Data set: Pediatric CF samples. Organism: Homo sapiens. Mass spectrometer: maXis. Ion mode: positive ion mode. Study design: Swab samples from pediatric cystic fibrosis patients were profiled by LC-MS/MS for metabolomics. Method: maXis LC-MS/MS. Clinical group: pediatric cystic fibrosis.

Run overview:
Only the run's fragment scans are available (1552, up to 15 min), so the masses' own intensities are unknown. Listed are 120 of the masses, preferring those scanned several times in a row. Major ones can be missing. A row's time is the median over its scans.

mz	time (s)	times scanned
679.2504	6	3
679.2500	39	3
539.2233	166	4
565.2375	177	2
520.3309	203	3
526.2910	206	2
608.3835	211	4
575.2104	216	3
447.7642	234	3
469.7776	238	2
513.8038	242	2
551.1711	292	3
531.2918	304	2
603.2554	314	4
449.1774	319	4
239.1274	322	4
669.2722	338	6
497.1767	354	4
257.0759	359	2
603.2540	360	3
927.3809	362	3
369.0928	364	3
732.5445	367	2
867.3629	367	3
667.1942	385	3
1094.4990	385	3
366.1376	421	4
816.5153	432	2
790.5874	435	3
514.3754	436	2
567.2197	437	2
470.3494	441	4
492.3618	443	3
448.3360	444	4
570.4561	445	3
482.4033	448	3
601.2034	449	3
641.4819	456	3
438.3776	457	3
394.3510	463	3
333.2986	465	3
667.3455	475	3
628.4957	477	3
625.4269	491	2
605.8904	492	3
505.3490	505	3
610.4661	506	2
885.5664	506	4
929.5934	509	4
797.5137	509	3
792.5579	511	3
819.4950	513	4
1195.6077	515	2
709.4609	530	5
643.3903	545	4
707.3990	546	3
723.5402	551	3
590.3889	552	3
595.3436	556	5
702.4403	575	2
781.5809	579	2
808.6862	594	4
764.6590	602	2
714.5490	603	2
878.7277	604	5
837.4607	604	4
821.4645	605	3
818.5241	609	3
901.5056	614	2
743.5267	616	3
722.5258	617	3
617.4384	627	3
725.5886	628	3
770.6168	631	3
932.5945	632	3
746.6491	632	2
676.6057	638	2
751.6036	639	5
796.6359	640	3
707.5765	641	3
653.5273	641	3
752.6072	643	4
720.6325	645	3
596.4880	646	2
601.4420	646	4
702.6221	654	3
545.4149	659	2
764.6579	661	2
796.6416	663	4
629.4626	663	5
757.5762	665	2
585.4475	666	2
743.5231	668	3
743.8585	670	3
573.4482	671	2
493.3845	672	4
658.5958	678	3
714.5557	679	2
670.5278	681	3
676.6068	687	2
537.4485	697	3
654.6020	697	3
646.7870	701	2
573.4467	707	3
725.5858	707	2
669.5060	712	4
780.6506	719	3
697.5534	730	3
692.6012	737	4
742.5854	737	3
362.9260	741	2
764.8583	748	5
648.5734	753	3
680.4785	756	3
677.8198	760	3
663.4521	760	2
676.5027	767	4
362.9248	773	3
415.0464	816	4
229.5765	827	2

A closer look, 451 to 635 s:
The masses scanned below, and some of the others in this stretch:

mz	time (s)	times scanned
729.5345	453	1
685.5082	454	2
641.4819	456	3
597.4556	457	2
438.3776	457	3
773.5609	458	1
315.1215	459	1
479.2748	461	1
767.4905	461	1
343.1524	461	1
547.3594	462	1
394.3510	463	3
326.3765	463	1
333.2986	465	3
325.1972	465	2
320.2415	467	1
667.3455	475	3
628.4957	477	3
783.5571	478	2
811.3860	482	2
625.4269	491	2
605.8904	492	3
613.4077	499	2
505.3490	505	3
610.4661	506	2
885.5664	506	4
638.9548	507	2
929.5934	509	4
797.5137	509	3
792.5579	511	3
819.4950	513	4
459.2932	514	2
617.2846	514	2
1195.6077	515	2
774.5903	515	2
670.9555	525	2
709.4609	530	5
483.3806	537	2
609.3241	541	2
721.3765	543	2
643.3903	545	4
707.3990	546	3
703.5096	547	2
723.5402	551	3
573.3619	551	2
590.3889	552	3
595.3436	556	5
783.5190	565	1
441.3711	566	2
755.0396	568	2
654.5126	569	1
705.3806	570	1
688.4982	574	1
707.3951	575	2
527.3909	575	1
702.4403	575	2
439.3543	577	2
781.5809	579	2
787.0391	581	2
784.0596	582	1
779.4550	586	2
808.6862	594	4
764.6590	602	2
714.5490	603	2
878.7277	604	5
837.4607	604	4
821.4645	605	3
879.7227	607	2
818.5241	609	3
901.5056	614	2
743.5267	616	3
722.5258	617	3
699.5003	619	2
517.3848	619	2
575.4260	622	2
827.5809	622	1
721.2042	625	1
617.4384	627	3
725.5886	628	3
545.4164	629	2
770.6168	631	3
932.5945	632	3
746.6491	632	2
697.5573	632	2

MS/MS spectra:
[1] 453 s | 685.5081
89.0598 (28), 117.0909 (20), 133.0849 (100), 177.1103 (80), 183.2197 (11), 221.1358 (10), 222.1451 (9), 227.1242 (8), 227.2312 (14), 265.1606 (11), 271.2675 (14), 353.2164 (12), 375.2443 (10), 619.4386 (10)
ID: Best ion formula, uncertain: C35H73O12+. Estimated probability 0.81. Class: Organooxygen compounds.
Assigned peaks:
619.4386: C33H63O10+
353.2164: C16H33O8+
133.0849: C6H13O3+
117.0909: C6H13O2+
89.0598: C4H9O2+
Chance of each structure for C35H72O12 [M+H]+:
CCCCCCCCCCCCCOCCOCCOCCOCCOCCOCCOCCOCCOCCOCCOCCO, p=0.13
CC(C)CCCCCCCCCCOCCOCCOCCOCCOCCOCCOCCOCCOCCOCCOCCO, p=0.05
not listed, p=0.82

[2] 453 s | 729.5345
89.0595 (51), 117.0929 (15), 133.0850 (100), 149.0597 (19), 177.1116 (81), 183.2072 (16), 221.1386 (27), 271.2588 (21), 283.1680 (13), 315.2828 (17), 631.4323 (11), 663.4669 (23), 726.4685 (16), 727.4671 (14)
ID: Ion C37H77O13+, likely [M+H]+ of C37H76O13; structure open. Estimated probability 0.74. Class: Organooxygen compounds.
Assigned peaks:
663.4669: C35H67O11+
283.1680: C19H23O2+
221.1386: C10H21O5+
177.1116: C8H17O4+
149.0597: C9H9O2+
133.0850: C6H13O3+
89.0595: C4H9O2+
Chance of each structure for C37H76O13 [M+H]+:
CCCCCCCCCCCCCOCCOCCOCCOCCOCCOCCOCCOCCOCCOCCOCCOCCO, p=0.14
not listed, p=0.86

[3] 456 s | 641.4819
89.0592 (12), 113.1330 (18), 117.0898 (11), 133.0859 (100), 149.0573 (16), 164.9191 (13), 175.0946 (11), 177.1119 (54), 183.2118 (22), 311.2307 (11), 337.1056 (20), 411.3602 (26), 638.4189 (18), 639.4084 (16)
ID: Ion C33H69O11+, likely [M+H]+ of C33H68O11; structure open. Estimated probability 0.77.
Assigned peaks:
177.1119: C8H17O4+
133.0859: C6H13O3+
117.0898: C6H13O2+
113.1330: C8H17+
89.0592: C4H9O2+
Chance of each structure for C33H68O11 [M+H]+:
C13-Alcohol-10-ethoxylate, CCCCCCCCCCCCCOCCOCCOCCOCCOCCOCCOCCOCCOCCOCCO, p=0.38
CCCCCCCOCCOCCOCCOCCOCC(O)COCCOCCOCCOCCOCCCCCCC, p=0.04
CC(C)CCCCCCCCCCOCCOCCOCCOCCOCCOCCOCCOCCOCCOCCO, p=0.03
CCCCCCCCCCCC(C)OCCOCCOCCOCCOCCOCCOCCOCCOCCOCCO, p=0.03
not listed, p=0.52

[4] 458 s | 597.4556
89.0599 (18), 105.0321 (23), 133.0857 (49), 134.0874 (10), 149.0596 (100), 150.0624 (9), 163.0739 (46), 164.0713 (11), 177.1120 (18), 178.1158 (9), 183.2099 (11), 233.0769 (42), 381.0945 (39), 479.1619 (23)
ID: Best ion formula, uncertain: C31H65O10+. A better scan would help confirm this. Estimated probability 0.79.
Assigned peaks:
183.2099: C13H27+
177.1120: C8H17O4+
163.0739: C10H11O2+
149.0596: C9H9O2+
133.0857: C6H13O3+
89.0599: C4H9O2+
Chance of each structure for C31H64O10 [M+H]+:
CCCCCCCCCCCCCOCCOCCOCCOCCOCCOCCOCCOCCOCCO, p=0.09
CC(C)CCCCCCCCCCOCCOCCOCCOCCOCCOCCOCCOCCOCCO, p=0.04
COCCCCCCC(OC)C(CCCCCCCCOCCOCCOCCOCCOCCOCCO)OC, p=0.03
not listed, p=0.84

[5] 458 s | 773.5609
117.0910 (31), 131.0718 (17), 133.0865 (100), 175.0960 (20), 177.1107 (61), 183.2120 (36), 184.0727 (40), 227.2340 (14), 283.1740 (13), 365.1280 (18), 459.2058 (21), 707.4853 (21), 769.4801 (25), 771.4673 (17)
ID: Low-mass fragments fit 117.0910 C6H13O2+.

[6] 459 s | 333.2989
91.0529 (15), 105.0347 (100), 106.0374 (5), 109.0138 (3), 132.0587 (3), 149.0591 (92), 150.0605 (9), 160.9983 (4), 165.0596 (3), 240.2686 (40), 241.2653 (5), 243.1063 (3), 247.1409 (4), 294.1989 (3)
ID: Best ion formula, uncertain: C19H41O4+. A better scan would help confirm this.

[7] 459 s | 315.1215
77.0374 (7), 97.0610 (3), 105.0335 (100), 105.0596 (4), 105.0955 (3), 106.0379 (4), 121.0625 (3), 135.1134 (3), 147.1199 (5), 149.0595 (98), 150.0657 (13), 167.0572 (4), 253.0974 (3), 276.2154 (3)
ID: Tentatively Diethylene glycol dibenzoate, O=C(OCCOCCOC(=O)c1ccccc1)c1ccccc1 (C18H18O5, [M+H]+). Estimated probability 0.68. Class: Benzene and substituted derivatives. A better scan would help confirm this.
Assigned peaks:
149.0595: C9H9O2+ loss of C9H10O3
105.0335: C7H5O+
77.0374: C6H5+
Chance of each structure for C18H18O5 [M+H]+:
Diethylene glycol dibenzoate, O=C(OCCOCCOC(=O)c1ccccc1)c1ccccc1, p=0.68
not listed, p=0.32

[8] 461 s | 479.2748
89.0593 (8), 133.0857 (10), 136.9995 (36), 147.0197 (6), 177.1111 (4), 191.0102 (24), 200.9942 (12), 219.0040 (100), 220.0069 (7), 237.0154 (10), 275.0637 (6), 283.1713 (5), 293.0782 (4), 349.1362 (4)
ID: Low-mass fragments fit 133.0857 C6H13O3+, 89.0593 C4H9O2+.

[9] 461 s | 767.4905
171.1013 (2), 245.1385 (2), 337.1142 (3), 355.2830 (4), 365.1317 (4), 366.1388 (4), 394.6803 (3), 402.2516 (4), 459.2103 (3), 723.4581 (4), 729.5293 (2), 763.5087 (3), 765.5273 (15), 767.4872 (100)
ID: Low-mass fragments fit 171.1013 C9H15O3+.

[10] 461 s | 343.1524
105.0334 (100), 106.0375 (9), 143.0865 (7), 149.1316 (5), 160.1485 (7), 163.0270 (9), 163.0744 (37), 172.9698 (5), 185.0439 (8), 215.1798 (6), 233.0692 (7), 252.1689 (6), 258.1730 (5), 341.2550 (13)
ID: Tentatively Di(propylene glycol) dibenzoate, CC(COCC(C)OC(=O)c1ccccc1)OC(=O)c1ccccc1 (C20H22O5, [M+H]+). Estimated probability 0.57.
Assigned peaks:
185.0439: C8H9O5+ loss of C12H14
163.0744: C10H11O2+ loss of C10H12O3
149.1316: C11H17+ loss of C9H6O5
105.0334: C7H5O+
Chance of each structure for C20H22O5 [M+H]+:
Di(propylene glycol) dibenzoate, CC(COCC(C)OC(=O)c1ccccc1)OC(=O)c1ccccc1, p=0.57
3-(2-benzoyloxypropoxy)propyl benzoate, CC(COCCCOC(=O)c1ccccc1)OC(=O)c1ccccc1, p=0.15
2-(2-benzoyloxypropoxy)propyl benzoate, CC(COC(=O)c1ccccc1)OCC(C)OC(=O)c1ccccc1, p=0.09
not listed, p=0.19

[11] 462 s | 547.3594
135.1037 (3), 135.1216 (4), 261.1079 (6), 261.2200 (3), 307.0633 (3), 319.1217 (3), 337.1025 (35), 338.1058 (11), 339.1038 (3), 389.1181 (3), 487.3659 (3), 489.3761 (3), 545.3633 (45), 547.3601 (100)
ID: No confident match or formula.

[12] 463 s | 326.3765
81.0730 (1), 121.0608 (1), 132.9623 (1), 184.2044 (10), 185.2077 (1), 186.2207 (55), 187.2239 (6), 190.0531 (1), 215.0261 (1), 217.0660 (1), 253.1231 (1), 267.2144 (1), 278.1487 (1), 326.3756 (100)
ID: Tentatively Didecyl-dimethylammonium, CCCCCCCCCC[N+](C)(C)CCCCCCCCCC or a related isomer (C22H48N, [M]+). Estimated probability 0.57. Class: Organonitrogen compounds. A better scan would help confirm this.
Assigned peaks:
326.3756: C22H48N+ precursor
186.2207: C12H28N+ loss of C10H20

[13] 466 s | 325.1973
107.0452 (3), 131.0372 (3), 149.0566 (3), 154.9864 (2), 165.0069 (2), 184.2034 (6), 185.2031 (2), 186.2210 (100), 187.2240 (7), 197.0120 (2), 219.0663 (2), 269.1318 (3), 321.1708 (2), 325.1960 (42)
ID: Best ion formula, uncertain: C16H30NaO5+. This ion alone may not settle the call. Much of the strong signal is not assigned to this ion.

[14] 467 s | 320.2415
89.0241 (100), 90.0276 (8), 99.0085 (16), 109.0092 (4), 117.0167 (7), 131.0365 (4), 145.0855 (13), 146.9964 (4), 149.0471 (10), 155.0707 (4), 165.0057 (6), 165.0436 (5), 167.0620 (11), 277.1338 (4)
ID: Best ion formula, uncertain: C16H34NO5+. A better scan would help confirm this.

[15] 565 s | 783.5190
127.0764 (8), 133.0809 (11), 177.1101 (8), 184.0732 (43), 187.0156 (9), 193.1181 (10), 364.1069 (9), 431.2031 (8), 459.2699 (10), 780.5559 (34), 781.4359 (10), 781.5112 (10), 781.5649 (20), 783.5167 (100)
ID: Unknown.

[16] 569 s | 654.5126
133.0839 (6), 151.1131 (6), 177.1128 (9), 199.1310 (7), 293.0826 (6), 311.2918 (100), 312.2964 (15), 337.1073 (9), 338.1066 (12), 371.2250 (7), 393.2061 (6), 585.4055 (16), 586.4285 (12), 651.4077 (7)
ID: Ion C34H72NO10+, likely [M+NH4]+ of C34H68O10; structure open.

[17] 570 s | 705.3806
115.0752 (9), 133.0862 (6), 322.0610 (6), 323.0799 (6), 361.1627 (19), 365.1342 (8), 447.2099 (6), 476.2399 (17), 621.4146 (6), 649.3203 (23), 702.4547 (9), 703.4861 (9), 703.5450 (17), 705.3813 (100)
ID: Best ion formula, uncertain: C36H58NaO12+. A better scan would help confirm this.

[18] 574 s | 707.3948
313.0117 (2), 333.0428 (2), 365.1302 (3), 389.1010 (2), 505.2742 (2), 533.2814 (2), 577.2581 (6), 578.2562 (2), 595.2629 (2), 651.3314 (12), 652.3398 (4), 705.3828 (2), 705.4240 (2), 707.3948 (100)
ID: Mass differences fit C4H8 to 651.3314.

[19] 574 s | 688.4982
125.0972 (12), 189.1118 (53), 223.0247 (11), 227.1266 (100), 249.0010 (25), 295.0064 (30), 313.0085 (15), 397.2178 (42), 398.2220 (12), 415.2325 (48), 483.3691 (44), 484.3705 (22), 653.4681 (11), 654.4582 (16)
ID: Best ion formula, uncertain: C37H70NO10+.
Assigned peaks:
654.4582: C36H64NO9+
483.3691: C28H51O6+
415.2325: C21H35O8+
227.1266: C12H19O4+
189.1118: C9H17O4+

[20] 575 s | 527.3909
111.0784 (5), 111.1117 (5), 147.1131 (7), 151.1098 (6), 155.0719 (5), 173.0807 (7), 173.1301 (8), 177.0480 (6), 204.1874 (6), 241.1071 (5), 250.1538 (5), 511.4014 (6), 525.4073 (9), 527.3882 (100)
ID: Best ion formula, uncertain: C28H56NaO7+. This ion alone may not settle the call.

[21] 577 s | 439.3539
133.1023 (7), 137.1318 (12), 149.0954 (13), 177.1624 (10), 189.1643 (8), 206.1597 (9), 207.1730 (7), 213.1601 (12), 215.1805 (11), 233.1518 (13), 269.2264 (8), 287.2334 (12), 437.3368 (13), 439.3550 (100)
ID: The ion is C30H47O2+. A better scan would help confirm this.

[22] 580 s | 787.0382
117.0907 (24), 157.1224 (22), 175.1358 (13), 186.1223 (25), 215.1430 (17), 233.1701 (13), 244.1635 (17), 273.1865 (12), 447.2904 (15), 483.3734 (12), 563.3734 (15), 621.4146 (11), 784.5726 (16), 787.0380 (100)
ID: Low-mass fragments fit 157.1224 C9H17O2+, 117.0907 C6H13O2+.

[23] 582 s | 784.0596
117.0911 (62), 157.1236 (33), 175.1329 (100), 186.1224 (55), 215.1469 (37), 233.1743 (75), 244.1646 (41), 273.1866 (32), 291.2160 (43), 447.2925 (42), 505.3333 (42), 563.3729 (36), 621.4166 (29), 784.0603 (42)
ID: Low-mass fragments fit 117.0911 C6H13O2+.

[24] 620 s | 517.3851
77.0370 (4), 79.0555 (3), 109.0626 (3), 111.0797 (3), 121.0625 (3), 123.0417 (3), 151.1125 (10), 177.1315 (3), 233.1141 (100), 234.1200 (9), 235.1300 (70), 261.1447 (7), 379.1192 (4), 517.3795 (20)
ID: Best ion formula, uncertain: C30H54NaO5+. This ion alone may not settle the call. Estimated probability 0.74.
Assigned peaks:
517.3795: C30H54NaO5+ precursor
261.1447: C14H22NaO3+
235.1300: C12H20NaO3+
233.1141: C12H18NaO3+

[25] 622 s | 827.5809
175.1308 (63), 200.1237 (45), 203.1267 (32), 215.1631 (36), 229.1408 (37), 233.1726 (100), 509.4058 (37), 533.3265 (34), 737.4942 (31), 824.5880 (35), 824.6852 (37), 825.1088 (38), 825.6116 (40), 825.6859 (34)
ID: Best ion formula, uncertain: C44H84NaO12+. This ion alone may not settle the call.

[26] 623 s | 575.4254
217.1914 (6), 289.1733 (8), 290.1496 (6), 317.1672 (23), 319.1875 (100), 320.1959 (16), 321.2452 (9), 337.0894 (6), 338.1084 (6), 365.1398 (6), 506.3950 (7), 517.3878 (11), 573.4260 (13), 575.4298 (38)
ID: Best ion formula, uncertain: C35H59O6+. A better scan would help confirm this.

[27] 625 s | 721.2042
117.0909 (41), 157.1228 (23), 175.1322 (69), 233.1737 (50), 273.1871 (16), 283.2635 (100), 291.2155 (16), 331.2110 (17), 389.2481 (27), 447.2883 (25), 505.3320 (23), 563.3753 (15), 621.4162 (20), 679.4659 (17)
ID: Low-mass fragments fit 117.0909 C6H13O2+.

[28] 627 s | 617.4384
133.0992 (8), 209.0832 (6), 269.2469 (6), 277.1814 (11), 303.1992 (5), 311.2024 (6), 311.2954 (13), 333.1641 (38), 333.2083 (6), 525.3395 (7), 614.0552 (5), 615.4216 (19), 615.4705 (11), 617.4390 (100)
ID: Best ion formula, uncertain: C35H62NaO7+. This ion alone may not settle the call.

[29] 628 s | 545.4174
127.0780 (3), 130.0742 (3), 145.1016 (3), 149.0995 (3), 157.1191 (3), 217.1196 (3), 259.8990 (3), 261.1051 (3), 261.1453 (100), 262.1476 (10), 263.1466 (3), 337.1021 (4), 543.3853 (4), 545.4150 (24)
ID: Ion C32H58NaO5+, likely [M+Na]+ of C32H58O5; structure open. Estimated probability 0.84.
Assigned peaks:
545.4150: C32H58NaO5+ precursor
261.1453: C14H22NaO3+
Chance of each structure for C32H58O5 [M+Na]+:
CCCCCCCCCCCCCCCCCC(=O)OC1CCC(C)C23OC(C)C(CC(O)C12C)C3O (in silico), p=0.04
CCCCCCCCCCCCCCCCCC(=O)OC1CCC(O)C2CC(=O)OC(C)CCCCC12 (in silico), p=0.03
CCCCCCCCCCCCCCCCCOC1OC2OC3(C)CCC4C(C)CCC(C1C)C24OO3 (in silico), p=0.03
not listed, p=0.90

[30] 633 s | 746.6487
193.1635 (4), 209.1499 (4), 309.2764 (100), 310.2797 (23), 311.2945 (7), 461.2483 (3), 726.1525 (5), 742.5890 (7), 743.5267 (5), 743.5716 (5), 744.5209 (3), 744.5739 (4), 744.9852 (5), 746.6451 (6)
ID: Best ion formula, uncertain: C43H88NO8+. This ion alone may not settle the call. Estimated probability 0.52.
Assigned peaks:
746.6451: C43H88NO8+ precursor
311.2945: C20H39O2+
309.2764: C20H37O2+

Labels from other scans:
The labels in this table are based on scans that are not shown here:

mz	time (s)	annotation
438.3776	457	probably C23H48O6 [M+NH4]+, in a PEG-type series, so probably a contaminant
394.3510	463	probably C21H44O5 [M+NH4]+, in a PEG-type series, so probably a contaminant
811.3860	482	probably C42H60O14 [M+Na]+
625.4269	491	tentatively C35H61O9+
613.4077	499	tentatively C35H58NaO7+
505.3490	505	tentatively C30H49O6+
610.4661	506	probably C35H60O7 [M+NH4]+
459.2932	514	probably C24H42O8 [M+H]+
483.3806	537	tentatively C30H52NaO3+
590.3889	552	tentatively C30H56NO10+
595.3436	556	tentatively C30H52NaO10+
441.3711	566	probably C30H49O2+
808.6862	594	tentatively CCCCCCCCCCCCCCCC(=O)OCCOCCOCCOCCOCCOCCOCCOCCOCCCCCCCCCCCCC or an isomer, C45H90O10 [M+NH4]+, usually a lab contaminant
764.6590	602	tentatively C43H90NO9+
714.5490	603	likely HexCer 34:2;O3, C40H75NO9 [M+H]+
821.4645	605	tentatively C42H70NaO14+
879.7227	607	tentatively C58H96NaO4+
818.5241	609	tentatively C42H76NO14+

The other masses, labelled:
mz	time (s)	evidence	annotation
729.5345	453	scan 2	probably C37H76O13 [M+H]+
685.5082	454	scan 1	tentatively C35H73O12+
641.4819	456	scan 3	probably C33H68O11 [M+H]+
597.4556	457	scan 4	tentatively C31H65O10+
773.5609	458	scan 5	unlabelled
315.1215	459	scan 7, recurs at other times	tentatively Diethylene glycol dibenzoate, C18H18O5 [M+H]+, usually a lab contaminant (perhaps background, or a peak's tail)
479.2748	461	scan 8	unlabelled
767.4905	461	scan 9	unlabelled
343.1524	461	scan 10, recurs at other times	tentatively Di(propylene glycol) dibenzoate, C20H22O5 [M+H]+, usually a lab contaminant (perhaps background, or a peak's tail)
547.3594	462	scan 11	unlabelled
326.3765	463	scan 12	tentatively Didecyl-dimethylammonium or an isomer, C22H48N [M]+, usually a lab contaminant
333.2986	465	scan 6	tentatively C19H41O4+
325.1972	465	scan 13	tentatively C16H30NaO5+ (the spectrum may be mixed)
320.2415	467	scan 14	tentatively C16H34NO5+
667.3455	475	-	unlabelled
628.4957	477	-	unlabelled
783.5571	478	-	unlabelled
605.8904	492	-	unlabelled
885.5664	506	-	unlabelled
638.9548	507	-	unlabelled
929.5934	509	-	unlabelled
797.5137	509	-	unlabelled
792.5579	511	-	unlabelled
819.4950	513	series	probably a PEG-type polymer or detergent, in a series with steps of C2H4O
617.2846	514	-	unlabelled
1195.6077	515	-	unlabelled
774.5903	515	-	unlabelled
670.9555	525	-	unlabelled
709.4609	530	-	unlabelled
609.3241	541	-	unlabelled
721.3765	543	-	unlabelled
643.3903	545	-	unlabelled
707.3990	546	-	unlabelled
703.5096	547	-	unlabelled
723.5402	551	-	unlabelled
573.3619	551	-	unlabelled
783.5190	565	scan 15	unlabelled
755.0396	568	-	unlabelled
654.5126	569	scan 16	probably C34H68O10 [M+NH4]+
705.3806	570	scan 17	tentatively C36H58NaO12+
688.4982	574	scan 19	tentatively C37H70NO10+
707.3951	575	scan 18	unlabelled
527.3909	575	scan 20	tentatively C28H56NaO7+
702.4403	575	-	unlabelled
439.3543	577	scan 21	probably C30H47O2+
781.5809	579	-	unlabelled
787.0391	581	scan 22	unlabelled
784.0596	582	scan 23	unlabelled
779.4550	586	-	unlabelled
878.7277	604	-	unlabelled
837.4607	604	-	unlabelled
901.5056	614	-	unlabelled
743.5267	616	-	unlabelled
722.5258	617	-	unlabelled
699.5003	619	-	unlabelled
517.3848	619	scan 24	tentatively C30H54NaO5+
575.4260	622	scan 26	tentatively C35H59O6+
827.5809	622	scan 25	tentatively C44H84NaO12+
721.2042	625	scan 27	unlabelled
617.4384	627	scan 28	tentatively C35H62NaO7+
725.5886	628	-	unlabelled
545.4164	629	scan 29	probably C32H58O5 [M+Na]+
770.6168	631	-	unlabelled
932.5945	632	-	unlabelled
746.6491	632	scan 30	tentatively C43H88NO8+
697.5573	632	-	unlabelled